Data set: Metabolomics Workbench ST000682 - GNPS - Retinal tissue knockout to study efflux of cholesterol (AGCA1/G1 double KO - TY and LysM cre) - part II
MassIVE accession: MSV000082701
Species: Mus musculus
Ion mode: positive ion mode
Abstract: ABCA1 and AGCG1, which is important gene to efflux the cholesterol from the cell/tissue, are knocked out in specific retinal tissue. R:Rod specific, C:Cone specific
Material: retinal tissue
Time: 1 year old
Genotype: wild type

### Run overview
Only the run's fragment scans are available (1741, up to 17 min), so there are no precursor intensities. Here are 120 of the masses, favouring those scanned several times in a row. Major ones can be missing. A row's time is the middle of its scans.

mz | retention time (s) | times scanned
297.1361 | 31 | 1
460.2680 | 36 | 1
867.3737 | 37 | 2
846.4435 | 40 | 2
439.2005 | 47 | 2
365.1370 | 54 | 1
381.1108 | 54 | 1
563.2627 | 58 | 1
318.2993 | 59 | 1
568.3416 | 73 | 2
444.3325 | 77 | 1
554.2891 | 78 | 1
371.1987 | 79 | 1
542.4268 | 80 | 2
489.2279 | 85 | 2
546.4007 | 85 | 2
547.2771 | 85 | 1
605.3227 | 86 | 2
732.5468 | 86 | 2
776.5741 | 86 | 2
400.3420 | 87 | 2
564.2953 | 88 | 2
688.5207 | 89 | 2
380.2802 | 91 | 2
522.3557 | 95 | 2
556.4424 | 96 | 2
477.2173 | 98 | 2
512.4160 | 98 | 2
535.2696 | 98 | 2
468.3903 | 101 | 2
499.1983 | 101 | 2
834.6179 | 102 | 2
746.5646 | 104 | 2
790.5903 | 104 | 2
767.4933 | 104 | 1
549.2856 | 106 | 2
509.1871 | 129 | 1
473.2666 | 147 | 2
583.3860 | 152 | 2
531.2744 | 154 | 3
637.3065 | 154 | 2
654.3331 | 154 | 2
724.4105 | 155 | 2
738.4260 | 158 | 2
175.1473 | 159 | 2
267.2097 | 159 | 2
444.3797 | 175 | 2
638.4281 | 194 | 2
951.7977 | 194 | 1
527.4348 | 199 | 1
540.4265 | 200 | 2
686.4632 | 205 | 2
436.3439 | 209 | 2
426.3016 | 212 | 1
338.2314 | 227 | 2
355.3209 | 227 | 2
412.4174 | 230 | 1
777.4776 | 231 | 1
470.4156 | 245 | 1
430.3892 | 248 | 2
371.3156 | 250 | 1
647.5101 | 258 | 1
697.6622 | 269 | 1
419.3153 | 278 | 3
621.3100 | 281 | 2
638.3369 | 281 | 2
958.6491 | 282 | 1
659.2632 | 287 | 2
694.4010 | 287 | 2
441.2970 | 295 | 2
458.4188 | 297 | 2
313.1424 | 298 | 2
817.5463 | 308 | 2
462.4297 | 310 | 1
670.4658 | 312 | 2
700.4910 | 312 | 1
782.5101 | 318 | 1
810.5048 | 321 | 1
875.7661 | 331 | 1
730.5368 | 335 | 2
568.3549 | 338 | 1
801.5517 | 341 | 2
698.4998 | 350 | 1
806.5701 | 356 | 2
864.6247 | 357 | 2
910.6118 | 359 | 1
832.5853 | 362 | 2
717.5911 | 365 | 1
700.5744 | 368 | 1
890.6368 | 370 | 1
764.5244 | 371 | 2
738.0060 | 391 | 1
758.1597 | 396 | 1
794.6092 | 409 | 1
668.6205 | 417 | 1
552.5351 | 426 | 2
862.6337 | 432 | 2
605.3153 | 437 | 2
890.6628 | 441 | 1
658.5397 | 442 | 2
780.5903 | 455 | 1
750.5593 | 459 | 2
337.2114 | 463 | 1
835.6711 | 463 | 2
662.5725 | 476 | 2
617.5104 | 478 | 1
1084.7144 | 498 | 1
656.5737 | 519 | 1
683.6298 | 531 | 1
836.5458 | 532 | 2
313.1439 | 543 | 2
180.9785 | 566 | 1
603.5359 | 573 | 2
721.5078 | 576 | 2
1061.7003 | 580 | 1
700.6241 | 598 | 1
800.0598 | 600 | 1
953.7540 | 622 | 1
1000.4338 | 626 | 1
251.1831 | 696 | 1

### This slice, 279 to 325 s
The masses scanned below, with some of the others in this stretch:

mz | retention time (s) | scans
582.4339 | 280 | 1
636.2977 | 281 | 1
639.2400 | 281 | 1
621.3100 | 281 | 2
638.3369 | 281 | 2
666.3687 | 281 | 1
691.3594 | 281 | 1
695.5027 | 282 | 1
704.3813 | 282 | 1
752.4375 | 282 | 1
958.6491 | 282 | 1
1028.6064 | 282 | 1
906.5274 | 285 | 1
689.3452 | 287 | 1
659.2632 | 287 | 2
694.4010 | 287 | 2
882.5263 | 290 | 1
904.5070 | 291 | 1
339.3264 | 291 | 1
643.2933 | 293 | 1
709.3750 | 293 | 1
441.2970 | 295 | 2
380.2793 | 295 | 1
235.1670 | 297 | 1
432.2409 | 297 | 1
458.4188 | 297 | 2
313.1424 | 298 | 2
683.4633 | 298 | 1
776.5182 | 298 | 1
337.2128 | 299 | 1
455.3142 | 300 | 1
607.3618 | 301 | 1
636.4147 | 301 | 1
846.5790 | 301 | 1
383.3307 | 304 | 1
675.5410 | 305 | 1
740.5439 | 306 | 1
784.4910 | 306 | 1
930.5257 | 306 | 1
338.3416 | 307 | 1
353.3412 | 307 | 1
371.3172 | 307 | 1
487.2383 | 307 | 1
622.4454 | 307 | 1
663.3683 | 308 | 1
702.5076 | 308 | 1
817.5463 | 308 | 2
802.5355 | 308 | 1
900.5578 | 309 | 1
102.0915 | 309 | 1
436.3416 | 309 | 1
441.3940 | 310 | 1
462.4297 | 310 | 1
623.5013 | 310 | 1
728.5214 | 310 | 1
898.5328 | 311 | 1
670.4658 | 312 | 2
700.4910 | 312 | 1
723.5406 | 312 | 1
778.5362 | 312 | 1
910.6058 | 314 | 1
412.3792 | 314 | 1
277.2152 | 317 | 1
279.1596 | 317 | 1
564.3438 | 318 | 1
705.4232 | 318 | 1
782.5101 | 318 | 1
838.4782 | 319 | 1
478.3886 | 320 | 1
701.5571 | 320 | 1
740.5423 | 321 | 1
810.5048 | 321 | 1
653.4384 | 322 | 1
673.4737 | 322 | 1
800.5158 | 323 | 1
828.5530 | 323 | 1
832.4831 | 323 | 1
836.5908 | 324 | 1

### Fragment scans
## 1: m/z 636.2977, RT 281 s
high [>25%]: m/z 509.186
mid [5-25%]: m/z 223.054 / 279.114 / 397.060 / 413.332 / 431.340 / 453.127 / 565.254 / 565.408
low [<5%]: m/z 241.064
Candidate ion formulas, none certain: C30H47NNaO12+, score 0.14.

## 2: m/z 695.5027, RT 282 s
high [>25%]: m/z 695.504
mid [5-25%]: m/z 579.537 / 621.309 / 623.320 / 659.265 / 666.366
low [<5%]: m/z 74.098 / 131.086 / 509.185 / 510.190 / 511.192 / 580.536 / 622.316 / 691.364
Fragments with one fitting formula: 131.086 C10H11+, 74.098 C4H12N+.

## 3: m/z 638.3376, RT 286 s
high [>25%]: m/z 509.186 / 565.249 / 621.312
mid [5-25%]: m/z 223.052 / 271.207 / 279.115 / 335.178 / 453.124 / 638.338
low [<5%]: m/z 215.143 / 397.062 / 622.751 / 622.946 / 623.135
Tentative composition C33H54NO7P2+.
Fragment ions: 638.338 precursor | 621.312 C33H51O7P2+ (NH3 lost) | 565.249 C29H43O7P2+ (C4H11N lost) | 509.186 C25H35O7P2+ | 453.124 C21H27O7P2+ | 397.062 C17H19O7P2+ | 271.207 C19H27O+ | 223.052 C11H12O3P+ | 215.143 C15H19O+
Chance of each structure for C33H50O7P2 [M+NH4]+: CC(C)(C)c1ccc(OP2OCC3(CO2)COP(=O)(Oc2ccc(C(C)(C)C)cc2C(C)(C)C)OC3)c(C(C)(C)C)c1 0.39 | none of these 0.61

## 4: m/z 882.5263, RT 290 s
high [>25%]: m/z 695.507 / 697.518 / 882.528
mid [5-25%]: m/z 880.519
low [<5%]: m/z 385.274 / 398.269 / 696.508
phosphatidylserine; PS 44:11; C50H76NO10P; [M+H]+. Only the total of carbons and double bonds is known.

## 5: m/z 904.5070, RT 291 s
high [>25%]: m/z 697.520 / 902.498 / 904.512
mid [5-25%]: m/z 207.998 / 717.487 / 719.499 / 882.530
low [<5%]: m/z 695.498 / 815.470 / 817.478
Elutes with scan 4, and together they fit one molecule, C50H76NO10P, as [M+H]+ there and [M+Na]+ here. That would make the ion C50H76NNaO10P+.

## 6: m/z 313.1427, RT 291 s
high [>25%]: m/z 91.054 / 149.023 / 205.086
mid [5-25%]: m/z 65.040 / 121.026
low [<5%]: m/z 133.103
[M+H]+ of C19H20O4; probably Benzyl butyl phthalate, CCCCOC(=O)c1ccccc1C(=O)OCc1ccccc1 or a near isomer.
Fragment ions: 205.086 C12H13O3+ | 149.023 C8H5O3+ | 91.054 C7H7+
Chance of each structure for C19H20O4 [M+H]+: Benzyl butyl phthalate, CCCCOC(=O)c1ccccc1C(=O)OCc1ccccc1 0.45 | none of these 0.55

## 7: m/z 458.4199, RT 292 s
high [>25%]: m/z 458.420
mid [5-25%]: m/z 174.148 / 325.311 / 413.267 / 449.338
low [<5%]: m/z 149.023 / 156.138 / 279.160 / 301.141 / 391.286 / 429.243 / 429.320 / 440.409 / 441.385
Tentative composition C27H56NO4+.

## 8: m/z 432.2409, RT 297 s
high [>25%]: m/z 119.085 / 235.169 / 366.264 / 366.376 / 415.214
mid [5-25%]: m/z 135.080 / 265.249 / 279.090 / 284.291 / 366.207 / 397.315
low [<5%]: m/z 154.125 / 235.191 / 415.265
Candidate ion formulas, none certain: C21H38NO6S+, score 0.60. Top candidate: [M+NH4]+ of C21H34O6S. Under C21H38NO6S+: assigned product ions: 415.214 C21H35O6S+, 366.264 C21H36NO4+, 279.090 C11H19O6S+, 235.191 C12H27O4+, 235.169 C15H23O2+, 135.080 C9H11O+, 119.085 C9H11+. Losses from the precursor: NH3 to 415.214.

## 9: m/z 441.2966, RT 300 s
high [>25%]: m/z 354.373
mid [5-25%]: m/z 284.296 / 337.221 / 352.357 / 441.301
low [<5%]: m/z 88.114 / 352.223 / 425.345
The ion is C26H42NaO4+. Another ion of the same compound would help confirm this. Some main peaks are unassigned, so the spectrum may be mixed.

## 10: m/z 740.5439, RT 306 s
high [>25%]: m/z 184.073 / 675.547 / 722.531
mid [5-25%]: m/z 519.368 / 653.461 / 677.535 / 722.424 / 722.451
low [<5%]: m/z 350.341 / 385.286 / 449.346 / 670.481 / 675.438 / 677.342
Candidate ion formulas, none certain: C38H79NO10P+, score 0.81. Top candidate: [M+H]+ of C38H78NO10P. Under C38H79NO10P+: assigned ions: 722.531 C38H77NO9P+, 670.481 C37H69NO7P+, 449.346 C24H49O7+, 350.341 C23H44NO+, 184.073 C5H15NO4P+. Losses from the precursor: H2O to 722.531.

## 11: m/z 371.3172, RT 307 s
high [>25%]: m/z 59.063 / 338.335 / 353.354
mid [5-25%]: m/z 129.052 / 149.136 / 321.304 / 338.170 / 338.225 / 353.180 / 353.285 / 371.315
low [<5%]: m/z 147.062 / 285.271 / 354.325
Tentative composition C22H43O4+. This spectrum alone may not be enough to confirm it. Some main peaks are unassigned, so the spectrum may be mixed.

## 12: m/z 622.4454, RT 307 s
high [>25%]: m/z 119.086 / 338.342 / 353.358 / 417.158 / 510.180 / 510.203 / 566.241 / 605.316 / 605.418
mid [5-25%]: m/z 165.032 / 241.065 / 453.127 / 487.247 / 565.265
Losses from the precursor: NH3 to 605.418. Fragments with one fitting formula: 119.086 C9H11+.

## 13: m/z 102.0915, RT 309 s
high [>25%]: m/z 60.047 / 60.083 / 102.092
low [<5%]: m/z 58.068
Tentative composition C5H12NO+. Some main peaks are unassigned, so the spectrum may be mixed.

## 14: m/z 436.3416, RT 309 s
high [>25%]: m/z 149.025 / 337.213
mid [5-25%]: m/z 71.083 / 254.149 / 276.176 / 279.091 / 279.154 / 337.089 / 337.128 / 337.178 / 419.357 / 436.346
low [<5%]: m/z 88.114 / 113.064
Tentative composition C26H46NO4+. This spectrum alone may not be enough to confirm it. Some main peaks are unassigned, so the spectrum may be mixed.

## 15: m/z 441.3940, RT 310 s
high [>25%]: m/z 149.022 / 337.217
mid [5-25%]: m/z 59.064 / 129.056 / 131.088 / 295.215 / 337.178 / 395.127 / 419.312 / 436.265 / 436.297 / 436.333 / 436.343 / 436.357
Tentative composition C27H53O4+. Another ion of the same compound would help confirm this. Some main peaks are unassigned, so the spectrum may be mixed.

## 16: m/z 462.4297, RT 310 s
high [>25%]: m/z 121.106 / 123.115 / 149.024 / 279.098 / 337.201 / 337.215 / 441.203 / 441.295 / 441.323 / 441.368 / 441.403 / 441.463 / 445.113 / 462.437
Unknown.

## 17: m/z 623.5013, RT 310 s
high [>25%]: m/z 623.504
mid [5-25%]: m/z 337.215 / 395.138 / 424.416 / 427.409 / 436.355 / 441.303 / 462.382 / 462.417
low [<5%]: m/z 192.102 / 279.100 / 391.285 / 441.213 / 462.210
Unknown.

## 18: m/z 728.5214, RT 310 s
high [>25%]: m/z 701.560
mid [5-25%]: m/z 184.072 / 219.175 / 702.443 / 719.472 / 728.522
Tentative composition C40H75NO8P+. Some main peaks are unassigned, so the spectrum may be mixed.

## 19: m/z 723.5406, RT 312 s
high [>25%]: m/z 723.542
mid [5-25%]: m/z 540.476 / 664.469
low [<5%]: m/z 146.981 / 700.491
Tentatively the lipid SM 34:2;O2 (C39H77N2O6P, [M+Na]+).
Fragment ions: 723.542 precursor | 664.469 C36H68NNaO6P+ (C3H9N lost)

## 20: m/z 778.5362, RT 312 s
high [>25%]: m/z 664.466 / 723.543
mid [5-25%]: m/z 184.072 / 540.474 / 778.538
Tentative composition C44H77NO8P+. Some main peaks are unassigned, so the spectrum may be mixed.

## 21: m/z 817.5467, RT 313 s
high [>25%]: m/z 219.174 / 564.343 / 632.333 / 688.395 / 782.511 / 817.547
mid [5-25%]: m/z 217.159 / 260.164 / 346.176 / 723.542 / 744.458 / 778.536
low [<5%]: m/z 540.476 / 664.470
C48H73N4O7+; most likely C48H69N3O7 as [M+NH4]+. No structure assigned.
Fragment ions: 817.547 precursor | 782.511 C48H68N3O6+ (H2O + NH3 lost) | 778.536 C46H72N3O7+ (C2HN lost) | 744.458 C44H62N3O7+ (C4H11N lost) | 688.395 C40H54N3O7+ | 632.333 C36H46N3O7+ | 564.343 C33H46N3O5+ | 346.176 C18H24N3O4+ | 260.164 C16H22NO2+ | 219.174 C15H23O+ | 217.159 C15H21O+
Chance of each structure for C48H69N3O7 [M+NH4]+: CC(C)(C)c1cc(Cn2c(=O)n(Cc3cc(C(C)(C)C)c(O)c(C(C)(C)C)c3)c(=O)n(C(O)c3cc(C(C)(C)C)c(O)c(C(C)(C)C)c3)c2=O)cc(C(C)(C)C)c1O (in silico) 0.12 | CC(C)(C)c1cc(Cn2c(=O)n(Cc3cc(C(C)(C)C)c(O)c(C(C)(C)C)c3)c(=O)n(Cc3cc(C(C)(C)C)c(O)c(C(C)(C)CO)c3)c2=O)cc(C(C)(C)C)c1O (in silico) 0.04 | none of these 0.84

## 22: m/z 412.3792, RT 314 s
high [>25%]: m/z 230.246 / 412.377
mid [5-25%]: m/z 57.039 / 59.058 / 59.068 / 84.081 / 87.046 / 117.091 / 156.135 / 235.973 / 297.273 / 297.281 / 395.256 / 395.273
Tentative composition C25H50NO3+.

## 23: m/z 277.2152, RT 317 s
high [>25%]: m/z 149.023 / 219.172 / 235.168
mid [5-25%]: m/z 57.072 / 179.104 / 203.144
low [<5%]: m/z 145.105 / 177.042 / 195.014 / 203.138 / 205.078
The ion is C18H29O2+. A better scan would help confirm this.

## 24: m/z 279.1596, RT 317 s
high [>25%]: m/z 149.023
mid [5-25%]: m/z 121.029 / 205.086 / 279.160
[M+H]+ of C16H22O4; a weak lead is Dibutyl phthalate, CCCCOC(=O)c1ccccc1C(=O)OCCCC or something close to it. Class: Benzene and substituted derivatives.
Fragment ions: 279.160 precursor | 205.086 C12H13O3+ (C4H10O lost) | 149.023 C8H5O3+ | 121.029 C7H5O2+
Chance of each structure for C16H22O4 [M+H]+: Dibutyl phthalate, CCCCOC(=O)c1ccccc1C(=O)OCCCC 0.34 | Octyl hydrogen phthalate, CCCCCCCCOC(=O)c1ccccc1C(=O)O 0.09 | Butyl isobutyl phthalate, CCCCOC(=O)c1ccccc1C(=O)OCC(C)C 0.08 | Diisobutyl phthalate, CC(C)COC(=O)c1ccccc1C(=O)OCC(C)C 0.06 | none of these 0.43

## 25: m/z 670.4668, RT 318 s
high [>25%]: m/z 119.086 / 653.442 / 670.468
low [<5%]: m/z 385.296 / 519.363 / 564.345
C40H64NO7+; most likely C40H60O7 as [M+NH4]+. No structure assigned.
Fragment ions: 670.468 precursor | 653.442 C40H61O7+ (NH3 lost) | 119.086 C9H11+

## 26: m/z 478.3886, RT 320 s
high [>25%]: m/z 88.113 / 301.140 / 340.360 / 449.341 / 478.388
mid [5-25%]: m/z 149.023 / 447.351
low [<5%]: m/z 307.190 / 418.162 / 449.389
Tentative composition C29H52NO4+. A better scan would help confirm this.
Fragment ions: 478.388 precursor | 447.351 C28H47O4+ (CH5N lost) | 340.360 C22H46NO+ | 149.023 C8H5O3+

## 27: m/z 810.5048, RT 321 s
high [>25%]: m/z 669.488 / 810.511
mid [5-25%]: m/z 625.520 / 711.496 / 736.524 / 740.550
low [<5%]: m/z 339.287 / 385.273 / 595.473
[M+H]+ of PE 42:11, C47H72NO8P (rule-based lipid annotation).
Fragment ions: 810.511 precursor | 711.496 C47H67O5+ | 669.488 C45H65O4+ | 625.520 C41H69O4+

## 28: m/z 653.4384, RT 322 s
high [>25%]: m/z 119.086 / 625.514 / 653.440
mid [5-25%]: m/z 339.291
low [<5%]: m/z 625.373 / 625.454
Tentative composition C40H61O7+. Another ion of the same compound would help confirm this.

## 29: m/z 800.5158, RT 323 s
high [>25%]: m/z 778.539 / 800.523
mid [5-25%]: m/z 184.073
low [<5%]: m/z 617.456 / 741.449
Tentative composition C44H76NNaO8P+. Some main peaks are unassigned, so the spectrum may be mixed.

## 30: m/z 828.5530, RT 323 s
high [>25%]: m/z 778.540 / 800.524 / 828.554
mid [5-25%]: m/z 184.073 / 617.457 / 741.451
Tentative composition C48H79NO8P+.
Fragment ions: 828.554 precursor | 800.524 C46H75NO8P+ (C2H4 lost) | 778.540 C44H77NO8P+ (C4H2 lost) | 741.451 C43H66O8P+ (C5H13N lost) | 184.073 C5H15NO4P+

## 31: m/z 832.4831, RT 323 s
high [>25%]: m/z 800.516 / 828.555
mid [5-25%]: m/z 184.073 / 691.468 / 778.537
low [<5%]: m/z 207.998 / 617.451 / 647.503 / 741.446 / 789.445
Appears at about the same time as scan 27, and together they fit one molecule, C47H72NO8P, as [M+H]+ there and [M+Na]+ here. The ion is then C47H72NNaO8P+.

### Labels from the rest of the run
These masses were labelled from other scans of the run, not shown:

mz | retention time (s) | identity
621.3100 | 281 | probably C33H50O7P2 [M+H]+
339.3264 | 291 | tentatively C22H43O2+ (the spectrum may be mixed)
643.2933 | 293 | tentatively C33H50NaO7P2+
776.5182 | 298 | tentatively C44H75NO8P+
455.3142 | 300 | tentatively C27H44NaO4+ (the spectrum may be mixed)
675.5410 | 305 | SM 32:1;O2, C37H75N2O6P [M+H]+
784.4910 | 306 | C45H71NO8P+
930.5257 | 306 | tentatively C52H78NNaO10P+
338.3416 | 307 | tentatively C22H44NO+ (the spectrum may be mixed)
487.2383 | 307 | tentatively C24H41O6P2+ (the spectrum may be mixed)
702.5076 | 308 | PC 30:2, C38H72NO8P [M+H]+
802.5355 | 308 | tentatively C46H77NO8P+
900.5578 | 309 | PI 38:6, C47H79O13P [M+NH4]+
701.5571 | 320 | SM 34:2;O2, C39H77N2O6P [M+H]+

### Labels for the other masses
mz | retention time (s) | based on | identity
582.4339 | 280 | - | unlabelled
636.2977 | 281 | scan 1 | unlabelled
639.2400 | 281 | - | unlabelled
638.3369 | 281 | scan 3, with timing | probably [M+NH4]+ of the molecule that gives 621.3100 (C33H50O7P2)
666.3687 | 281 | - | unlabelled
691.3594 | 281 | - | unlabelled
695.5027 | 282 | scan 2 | unlabelled
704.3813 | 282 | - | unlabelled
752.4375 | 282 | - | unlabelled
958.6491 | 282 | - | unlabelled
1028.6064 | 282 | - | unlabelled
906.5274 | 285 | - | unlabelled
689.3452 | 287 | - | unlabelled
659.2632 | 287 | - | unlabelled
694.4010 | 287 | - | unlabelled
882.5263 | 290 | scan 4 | PS 44:11, C50H76NO10P [M+H]+
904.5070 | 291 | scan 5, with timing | probably [M+Na]+ of the molecule that gives 882.5263 (PS 44:11)
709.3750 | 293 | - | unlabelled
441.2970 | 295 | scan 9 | probably C26H42NaO4+ (the spectrum may be mixed)
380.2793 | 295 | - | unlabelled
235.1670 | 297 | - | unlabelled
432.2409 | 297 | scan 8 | unlabelled
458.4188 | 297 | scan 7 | tentatively C27H56NO4+
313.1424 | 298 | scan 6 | likely Benzyl butyl phthalate or an isomer, C19H20O4 [M+H]+, usually a lab contaminant
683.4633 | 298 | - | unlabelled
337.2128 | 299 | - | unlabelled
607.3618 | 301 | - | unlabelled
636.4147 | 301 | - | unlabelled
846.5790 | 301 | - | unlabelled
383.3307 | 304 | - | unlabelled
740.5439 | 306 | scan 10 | unlabelled
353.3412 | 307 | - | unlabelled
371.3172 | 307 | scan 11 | tentatively C22H43O4+ (the spectrum may be mixed)
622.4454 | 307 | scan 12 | unlabelled
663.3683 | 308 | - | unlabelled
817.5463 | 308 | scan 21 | probably C48H69N3O7 [M+NH4]+
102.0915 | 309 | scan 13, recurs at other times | tentatively C5H12NO+ (the spectrum may be mixed) (perhaps background, or a peak's tail)
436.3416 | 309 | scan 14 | tentatively C26H46NO4+ (the spectrum may be mixed)
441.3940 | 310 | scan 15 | tentatively C27H53O4+ (the spectrum may be mixed)
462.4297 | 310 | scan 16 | unlabelled
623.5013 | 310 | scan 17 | unlabelled
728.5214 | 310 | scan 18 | tentatively C40H75NO8P+ (the spectrum may be mixed)
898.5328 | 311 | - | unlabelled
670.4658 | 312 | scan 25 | probably C40H60O7 [M+NH4]+
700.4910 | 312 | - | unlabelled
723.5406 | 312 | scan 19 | tentatively SM 34:2;O2, C39H77N2O6P [M+Na]+
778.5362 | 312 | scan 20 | tentatively C44H77NO8P+ (the spectrum may be mixed)
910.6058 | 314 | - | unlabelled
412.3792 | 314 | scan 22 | tentatively C25H50NO3+
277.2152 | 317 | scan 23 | probably C18H29O2+
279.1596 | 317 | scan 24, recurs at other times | tentatively Dibutyl phthalate or an isomer, C16H22O4 [M+H]+, usually a lab contaminant (perhaps background, or a peak's tail)
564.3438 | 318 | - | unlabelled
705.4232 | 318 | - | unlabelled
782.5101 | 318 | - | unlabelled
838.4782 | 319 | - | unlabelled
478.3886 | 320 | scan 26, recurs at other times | tentatively C29H52NO4+ (perhaps background, or a peak's tail)
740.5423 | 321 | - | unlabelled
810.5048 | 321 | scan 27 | PE 42:11, C47H72NO8P [M+H]+
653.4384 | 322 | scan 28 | tentatively C40H61O7+
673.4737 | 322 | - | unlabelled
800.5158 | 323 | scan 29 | tentatively C44H76NNaO8P+ (the spectrum may be mixed)
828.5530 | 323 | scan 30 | tentatively C48H79NO8P+
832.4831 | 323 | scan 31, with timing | probably [M+Na]+ of the molecule that gives 810.5048 (PE 42:11)
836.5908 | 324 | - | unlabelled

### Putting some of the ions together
- At 281 s, 2 masses probably come from one molecule, C33H50O7P2: 621.3100 [M+H]+ and 638.3369 [M+NH4]+.
- At 290 s, 2 masses probably come from one molecule, PS 44:11 (C50H76NO10P): 882.5263 [M+H]+ and 904.5070 [M+Na]+.
- At 321 s, 2 masses probably come from one molecule, PE 42:11 (C47H72NO8P): 810.5048 [M+H]+ and 832.4831 [M+Na]+.